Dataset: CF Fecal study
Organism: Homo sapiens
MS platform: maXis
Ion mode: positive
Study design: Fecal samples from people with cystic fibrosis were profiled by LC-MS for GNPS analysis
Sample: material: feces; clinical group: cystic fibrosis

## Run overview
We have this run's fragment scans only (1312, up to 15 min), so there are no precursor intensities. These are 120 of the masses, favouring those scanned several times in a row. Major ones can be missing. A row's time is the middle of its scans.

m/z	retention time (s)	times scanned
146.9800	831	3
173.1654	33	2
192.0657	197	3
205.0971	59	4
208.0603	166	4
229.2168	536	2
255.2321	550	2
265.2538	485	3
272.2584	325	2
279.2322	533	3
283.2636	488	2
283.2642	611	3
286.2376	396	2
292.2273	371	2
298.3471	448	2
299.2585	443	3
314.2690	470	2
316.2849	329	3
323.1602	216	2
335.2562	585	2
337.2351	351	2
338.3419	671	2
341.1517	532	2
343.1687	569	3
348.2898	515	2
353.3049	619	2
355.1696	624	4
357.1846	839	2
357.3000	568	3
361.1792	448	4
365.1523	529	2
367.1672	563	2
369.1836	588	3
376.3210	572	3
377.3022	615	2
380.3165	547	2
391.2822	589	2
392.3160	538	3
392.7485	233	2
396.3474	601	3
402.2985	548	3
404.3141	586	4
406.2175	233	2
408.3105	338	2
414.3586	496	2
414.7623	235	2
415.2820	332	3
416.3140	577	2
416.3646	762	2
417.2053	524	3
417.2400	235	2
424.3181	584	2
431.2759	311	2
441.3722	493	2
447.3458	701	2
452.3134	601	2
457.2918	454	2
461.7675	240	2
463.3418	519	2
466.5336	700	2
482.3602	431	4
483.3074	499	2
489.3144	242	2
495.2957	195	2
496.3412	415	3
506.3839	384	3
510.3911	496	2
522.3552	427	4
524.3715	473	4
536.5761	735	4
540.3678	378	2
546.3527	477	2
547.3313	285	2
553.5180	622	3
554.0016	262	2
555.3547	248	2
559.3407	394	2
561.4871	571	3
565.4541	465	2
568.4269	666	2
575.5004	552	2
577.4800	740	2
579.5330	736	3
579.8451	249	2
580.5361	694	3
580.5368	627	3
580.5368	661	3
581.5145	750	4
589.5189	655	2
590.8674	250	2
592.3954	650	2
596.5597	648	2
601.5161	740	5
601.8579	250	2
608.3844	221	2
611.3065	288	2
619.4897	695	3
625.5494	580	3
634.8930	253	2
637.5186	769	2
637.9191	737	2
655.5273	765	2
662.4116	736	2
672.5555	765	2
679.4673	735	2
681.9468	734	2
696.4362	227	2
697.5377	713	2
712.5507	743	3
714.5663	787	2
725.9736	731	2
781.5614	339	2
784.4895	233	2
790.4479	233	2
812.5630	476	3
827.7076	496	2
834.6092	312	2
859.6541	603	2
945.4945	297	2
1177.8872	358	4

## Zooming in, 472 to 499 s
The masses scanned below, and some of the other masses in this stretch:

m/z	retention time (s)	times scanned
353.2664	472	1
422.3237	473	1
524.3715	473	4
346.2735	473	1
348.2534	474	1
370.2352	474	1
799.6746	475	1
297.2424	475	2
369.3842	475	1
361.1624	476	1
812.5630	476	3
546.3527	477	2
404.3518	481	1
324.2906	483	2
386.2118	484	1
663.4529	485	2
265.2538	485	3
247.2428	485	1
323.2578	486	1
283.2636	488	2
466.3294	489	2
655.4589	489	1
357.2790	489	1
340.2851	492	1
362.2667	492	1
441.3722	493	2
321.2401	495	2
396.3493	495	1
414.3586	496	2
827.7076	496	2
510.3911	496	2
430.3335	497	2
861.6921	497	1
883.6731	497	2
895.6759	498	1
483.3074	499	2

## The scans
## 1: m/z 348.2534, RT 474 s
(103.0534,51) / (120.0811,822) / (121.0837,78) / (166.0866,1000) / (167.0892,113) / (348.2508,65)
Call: [M+H]+ of N-Dodecanoylphenylalanine (C21H33NO3); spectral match. CCCCCCCCCCCC(=O)NC(Cc1ccccc1)C(=O)O Branching and double-bond position are not determined by this spectrum.
Peak assignments: 103.0534: C8H7+; 120.0811: C8H10N+; 166.0866: C9H12NO2+; 348.2508: precursor

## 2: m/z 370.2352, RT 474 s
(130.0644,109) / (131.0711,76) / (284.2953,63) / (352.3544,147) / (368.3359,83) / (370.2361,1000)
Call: Comes out with scan 1, and the two masses fit one molecule, C21H33NO3, as [M+H]+ there and [M+Na]+ here. The ion is then C21H33NNaO3+.

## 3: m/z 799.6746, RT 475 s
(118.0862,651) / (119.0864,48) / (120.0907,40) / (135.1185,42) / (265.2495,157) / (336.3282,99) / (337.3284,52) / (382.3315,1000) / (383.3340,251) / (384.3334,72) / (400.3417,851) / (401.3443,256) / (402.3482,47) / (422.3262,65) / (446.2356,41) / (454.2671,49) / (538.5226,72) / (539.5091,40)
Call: Best ion formula, uncertain: C46H91N2O8+. (p = 0.62).
Peak assignments: 118.0862: C5H12NO2+; 119.0864: C9H11+; 336.3282: C22H42NO+; 382.3315: C23H44NO3+; 400.3417: C23H46NO4+; 422.3262: C25H44NO4+; 538.5226: C34H68NO3+

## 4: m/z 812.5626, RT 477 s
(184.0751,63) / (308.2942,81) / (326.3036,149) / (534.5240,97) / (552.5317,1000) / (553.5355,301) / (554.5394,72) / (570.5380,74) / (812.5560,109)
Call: Likely formula C41H82NO12P ([M+H]+, ion C41H83NO12P+). (p = 0.85).
Peak assignments: 184.0751: C12H10NO+; 308.2942: C20H38NO+; 326.3036: C20H40NO2+; 534.5240: C35H68NO2+; 552.5317: C35H70NO3+; 812.5560: precursor

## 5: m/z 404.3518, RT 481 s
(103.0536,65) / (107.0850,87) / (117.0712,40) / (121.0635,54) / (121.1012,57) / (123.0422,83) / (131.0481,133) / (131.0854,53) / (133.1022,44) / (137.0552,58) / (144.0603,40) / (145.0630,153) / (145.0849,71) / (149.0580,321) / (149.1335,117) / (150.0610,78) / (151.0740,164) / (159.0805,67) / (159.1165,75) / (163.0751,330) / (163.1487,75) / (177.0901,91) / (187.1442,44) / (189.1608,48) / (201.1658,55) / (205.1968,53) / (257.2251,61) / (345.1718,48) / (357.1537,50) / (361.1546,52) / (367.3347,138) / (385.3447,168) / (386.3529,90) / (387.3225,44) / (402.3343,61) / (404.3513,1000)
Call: [M+H]+ of C26H45NO2; probably 2-(octadecylamino)-2-phenylacetic acid, CCCCCCCCCCCCCCCCCCNC(C(=O)O)c1ccccc1 or a near isomer.

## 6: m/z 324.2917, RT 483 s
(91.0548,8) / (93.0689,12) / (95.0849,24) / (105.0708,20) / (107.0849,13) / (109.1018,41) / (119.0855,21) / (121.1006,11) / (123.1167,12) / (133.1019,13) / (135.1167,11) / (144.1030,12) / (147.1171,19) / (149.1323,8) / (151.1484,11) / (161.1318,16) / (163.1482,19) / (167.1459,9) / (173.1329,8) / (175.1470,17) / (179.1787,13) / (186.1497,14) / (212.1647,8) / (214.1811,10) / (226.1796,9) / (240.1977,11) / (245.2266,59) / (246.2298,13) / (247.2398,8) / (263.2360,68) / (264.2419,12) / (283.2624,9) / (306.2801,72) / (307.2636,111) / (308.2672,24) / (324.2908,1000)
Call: Likely formula C20H37NO2 ([M+H]+, ion C20H38NO2+). (p = 0.94).
Peak assignments: 91.0548: C7H7+; 93.0689: C7H9+; 95.0849: C7H11+; 105.0708: C8H9+; 107.0849: C8H11+; 109.1018: C8H13+; 119.0855: C9H11+; 121.1006: C9H13+; 123.1167: C9H15+; 133.1019: C10H13+; 135.1167: C10H15+; 144.1030: C7H14NO2+; 147.1171: C11H15+; 149.1323: C11H17+; 151.1484: C11H19+; 161.1318: C12H17+; 163.1482: C12H19+; 173.1329: C13H17+; 175.1470: C13H19+; 179.1787: C13H23+; 186.1497: C10H20NO2+; 212.1647: C12H22NO2+; 214.1811: C12H24NO2+; 226.1796: C13H24NO2+ (loss of C7H14); 245.2266: C18H29+; 263.2360: C18H31O+ (loss of C2H7NO); 283.2624: C18H35O2+ (loss of C2H3N); 306.2801: C20H36NO+ (loss of H2O); 307.2636: C20H35O2+ (loss of NH3); 324.2908: precursor

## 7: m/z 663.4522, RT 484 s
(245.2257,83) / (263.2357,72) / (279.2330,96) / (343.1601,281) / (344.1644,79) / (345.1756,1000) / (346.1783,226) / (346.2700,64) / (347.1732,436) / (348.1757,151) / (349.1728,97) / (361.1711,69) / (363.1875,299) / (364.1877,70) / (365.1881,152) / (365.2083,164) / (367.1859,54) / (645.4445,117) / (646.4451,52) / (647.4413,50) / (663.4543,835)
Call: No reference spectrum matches. Tentative formulas, best first: C37H64N2O6P+ 0.12.

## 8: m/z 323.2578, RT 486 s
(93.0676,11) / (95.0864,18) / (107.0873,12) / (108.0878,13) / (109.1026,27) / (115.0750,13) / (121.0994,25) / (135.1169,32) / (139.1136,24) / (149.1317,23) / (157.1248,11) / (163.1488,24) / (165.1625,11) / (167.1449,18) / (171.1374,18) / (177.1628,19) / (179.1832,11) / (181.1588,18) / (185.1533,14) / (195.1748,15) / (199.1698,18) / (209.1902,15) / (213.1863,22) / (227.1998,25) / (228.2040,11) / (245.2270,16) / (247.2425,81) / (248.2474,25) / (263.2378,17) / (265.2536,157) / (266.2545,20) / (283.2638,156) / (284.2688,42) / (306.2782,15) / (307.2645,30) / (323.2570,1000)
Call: Best ion formula, uncertain: C18H36NaO3+. (p = 0.85).
Peak assignments: 95.0864: C7H11+; 115.0750: C6H11O2+; 135.1169: C10H15+; 149.1317: C11H17+; 163.1488: C12H19+; 171.1374: C10H19O2+; 177.1628: C13H21+; 181.1588: C12H21O+; 185.1533: C11H21O2+; 195.1748: C13H23O+; 199.1698: C12H23O2+; 209.1902: C14H25O+; 213.1863: C13H25O2+; 227.1998: C14H27O2+ (loss of C4H9NaO); 245.2270: C18H29+; 247.2425: C18H31+; 263.2378: C18H31O+; 265.2536: C18H33O+; 283.2638: C18H35O2+ (loss of HNaO); 323.2570: precursor

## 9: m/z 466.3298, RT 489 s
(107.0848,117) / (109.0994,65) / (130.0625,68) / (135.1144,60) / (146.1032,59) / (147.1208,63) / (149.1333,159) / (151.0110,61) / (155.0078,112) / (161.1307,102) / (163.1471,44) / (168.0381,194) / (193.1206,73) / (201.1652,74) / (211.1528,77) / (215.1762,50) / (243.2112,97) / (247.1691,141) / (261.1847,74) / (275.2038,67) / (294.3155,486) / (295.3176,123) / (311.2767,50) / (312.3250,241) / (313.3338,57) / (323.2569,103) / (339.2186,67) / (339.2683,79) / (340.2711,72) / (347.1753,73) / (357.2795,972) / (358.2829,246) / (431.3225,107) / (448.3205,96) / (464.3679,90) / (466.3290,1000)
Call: Likely formula C23H48NO6P ([M+H]+, ion C23H49NO6P+). (p = 0.86). Likely class: Glycerophospholipids. A better scan would help confirm this.
Peak assignments: 107.0848: C8H11+; 149.1333: C11H17+; 163.1471: C12H19+; 243.2112: C18H27+; 247.1691: C16H23O2+; 294.3155: C20H40N+; 312.3250: C20H42NO+; 323.2569: C20H35O3+; 448.3205: C23H47NO5P+ (loss of H2O); 466.3290: precursor

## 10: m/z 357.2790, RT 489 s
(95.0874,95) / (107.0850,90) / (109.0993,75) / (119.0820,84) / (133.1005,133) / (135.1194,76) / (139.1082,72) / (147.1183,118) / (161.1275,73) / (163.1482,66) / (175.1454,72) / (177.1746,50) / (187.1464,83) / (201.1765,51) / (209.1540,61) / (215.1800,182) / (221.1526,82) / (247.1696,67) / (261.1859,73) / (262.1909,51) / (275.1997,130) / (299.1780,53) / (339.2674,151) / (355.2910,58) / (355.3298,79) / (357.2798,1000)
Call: Ion formula C24H37O2+; adduct and structure open.

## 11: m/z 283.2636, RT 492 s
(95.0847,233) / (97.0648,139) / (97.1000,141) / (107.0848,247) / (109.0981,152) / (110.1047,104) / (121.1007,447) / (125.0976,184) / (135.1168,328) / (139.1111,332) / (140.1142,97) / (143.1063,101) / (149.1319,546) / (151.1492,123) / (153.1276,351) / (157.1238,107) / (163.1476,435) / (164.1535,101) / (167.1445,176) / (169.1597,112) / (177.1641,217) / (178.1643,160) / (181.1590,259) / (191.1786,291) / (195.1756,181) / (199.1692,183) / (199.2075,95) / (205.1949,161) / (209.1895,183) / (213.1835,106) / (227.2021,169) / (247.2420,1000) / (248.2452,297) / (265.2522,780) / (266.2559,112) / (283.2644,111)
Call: Likely formula C18H34O2 ([M+H]+, ion C18H35O2+). (p = 0.81). Likely class: Fatty Acyls.
Peak assignments: 95.0847: C7H11+; 97.0648: C6H9O+; 107.0848: C8H11+; 121.1007: C9H13+; 135.1168: C10H15+; 139.1111: C9H15O+; 143.1063: C8H15O2+; 149.1319: C11H17+; 153.1276: C10H17O+; 169.1597: C11H21O+; 181.1590: C12H21O+; 195.1756: C13H23O+ (loss of C5H12O); 199.1692: C12H23O2+ (loss of C6H12); 205.1949: C15H25+; 209.1895: C14H25O+ (loss of C4H10O); 213.1835: C13H25O2+ (loss of C5H10); 247.2420: C18H31+ (loss of 2 H2O); 265.2522: C18H33O+ (loss of H2O); 283.2644: precursor

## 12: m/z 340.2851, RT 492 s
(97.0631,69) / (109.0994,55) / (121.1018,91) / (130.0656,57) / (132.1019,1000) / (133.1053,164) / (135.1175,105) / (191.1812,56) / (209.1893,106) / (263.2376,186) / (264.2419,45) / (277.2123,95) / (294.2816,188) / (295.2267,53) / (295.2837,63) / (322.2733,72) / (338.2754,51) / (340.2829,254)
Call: Probably FA 14:1 amide of leucine, C20H37NO3, as [M+H]+. (p = 0.79).
Peak assignments: 121.1018: C9H13+; 130.0656: C9H8N+; 132.1019: C6H14NO2+; 135.1175: C10H15+; 209.1893: C14H25O+; 263.2376: C18H31O+ (loss of C2H7NO2); 295.2267: C18H31O3+ (loss of C2H7N); 322.2733: C20H36NO2+ (loss of H2O); 340.2829: precursor

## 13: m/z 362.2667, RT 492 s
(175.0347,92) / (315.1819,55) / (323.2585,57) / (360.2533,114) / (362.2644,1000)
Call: Comes out with scan 12, and the two masses fit one molecule, C20H37NO3, as [M+H]+ there and [M+Na]+ here. That would make the ion C20H37NNaO3+.

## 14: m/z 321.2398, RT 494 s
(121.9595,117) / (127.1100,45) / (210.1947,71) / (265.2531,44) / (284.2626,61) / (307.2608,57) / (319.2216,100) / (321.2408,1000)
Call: Ion formula C18H34NaO3+; adduct and structure open. This ion alone may not settle the call.

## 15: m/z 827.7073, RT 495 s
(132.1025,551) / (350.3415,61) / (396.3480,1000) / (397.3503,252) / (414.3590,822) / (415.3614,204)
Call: Best ion formula, uncertain: C48H95N2O8+. This ion alone may not settle the call. (p = 0.80).
Peak assignments: 132.1025: C6H14NO2+; 350.3415: C23H44NO+; 396.3480: C24H46NO3+; 414.3590: C24H48NO4+

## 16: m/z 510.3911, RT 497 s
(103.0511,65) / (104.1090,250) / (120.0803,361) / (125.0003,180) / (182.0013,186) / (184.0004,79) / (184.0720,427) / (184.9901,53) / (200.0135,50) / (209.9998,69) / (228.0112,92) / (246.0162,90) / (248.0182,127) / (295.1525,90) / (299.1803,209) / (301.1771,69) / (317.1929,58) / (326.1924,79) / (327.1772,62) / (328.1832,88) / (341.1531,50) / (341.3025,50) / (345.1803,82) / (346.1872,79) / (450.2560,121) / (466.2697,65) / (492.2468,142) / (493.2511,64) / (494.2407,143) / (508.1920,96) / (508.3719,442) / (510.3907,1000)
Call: Likely formula C26H56NO6P ([M+H]+, ion C26H57NO6P+).

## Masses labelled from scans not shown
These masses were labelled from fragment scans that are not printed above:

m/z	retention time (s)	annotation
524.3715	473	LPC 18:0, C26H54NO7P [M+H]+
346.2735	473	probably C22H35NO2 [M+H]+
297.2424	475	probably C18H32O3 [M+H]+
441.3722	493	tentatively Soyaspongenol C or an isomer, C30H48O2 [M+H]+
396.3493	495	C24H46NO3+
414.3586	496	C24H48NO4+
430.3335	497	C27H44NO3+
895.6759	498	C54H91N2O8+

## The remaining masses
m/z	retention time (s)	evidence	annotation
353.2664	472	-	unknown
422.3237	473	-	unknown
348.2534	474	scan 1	putatively N-Dodecanoylphenylalanine or an isomer, C21H33NO3 [M+H]+
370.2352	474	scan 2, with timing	probably [M+Na]+ of the molecule that gives 348.2534 (putatively N-Dodecanoylphenylalanine or an isomer)
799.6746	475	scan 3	tentatively C46H91N2O8+
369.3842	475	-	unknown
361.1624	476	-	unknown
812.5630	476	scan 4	probably C41H82NO12P [M+H]+
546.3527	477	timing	probably [M+Na]+ of the molecule that gives 524.3715 (LPC 18:0)
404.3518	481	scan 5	likely 2-(octadecylamino)-2-phenylacetic acid or an isomer, C26H45NO2 [M+H]+
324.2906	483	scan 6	probably C20H37NO2 [M+H]+
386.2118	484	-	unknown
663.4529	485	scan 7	unknown
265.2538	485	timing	probably [M+H-H2O]+ of the molecule that gives 283.2636 (C18H34O2)
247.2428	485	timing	probably [M+H-2H2O]+ of the molecule that gives 283.2636 (C18H34O2)
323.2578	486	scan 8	tentatively C18H36NaO3+
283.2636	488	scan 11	probably C18H34O2 [M+H]+
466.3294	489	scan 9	probably C23H48NO6P [M+H]+
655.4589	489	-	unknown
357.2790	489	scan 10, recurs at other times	probably C24H37O2+ (perhaps background, or a peak's tail)
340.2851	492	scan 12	likely FA 14:1 amide of leucine, C20H37NO3 [M+H]+
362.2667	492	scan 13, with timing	probably [M+Na]+ of the molecule that gives 340.2851 (likely FA 14:1 amide of leucine)
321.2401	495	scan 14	probably C18H34NaO3+
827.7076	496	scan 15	tentatively C48H95N2O8+
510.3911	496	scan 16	probably C26H56NO6P [M+H]+
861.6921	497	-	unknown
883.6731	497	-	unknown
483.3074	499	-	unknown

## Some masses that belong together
- At 473 s, 2 masses probably come from one molecule, LPC 18:0 (C26H54NO7P): 524.3715 [M+H]+ and 546.3527 [M+Na]+.
- At 474 s, 2 masses probably come from one molecule, putatively N-Dodecanoylphenylalanine or an isomer (C21H33NO3): 348.2534 [M+H]+ and 370.2352 [M+Na]+.
- At 488 s, 3 masses probably come from one molecule, C18H34O2: 283.2636 [M+H]+, 265.2538 [M+H-H2O]+ and 247.2428 [M+H-2H2O]+.
- At 492 s, 2 masses probably come from one molecule, likely FA 14:1 amide of leucine (C20H37NO3): 340.2851 [M+H]+ and 362.2667 [M+Na]+.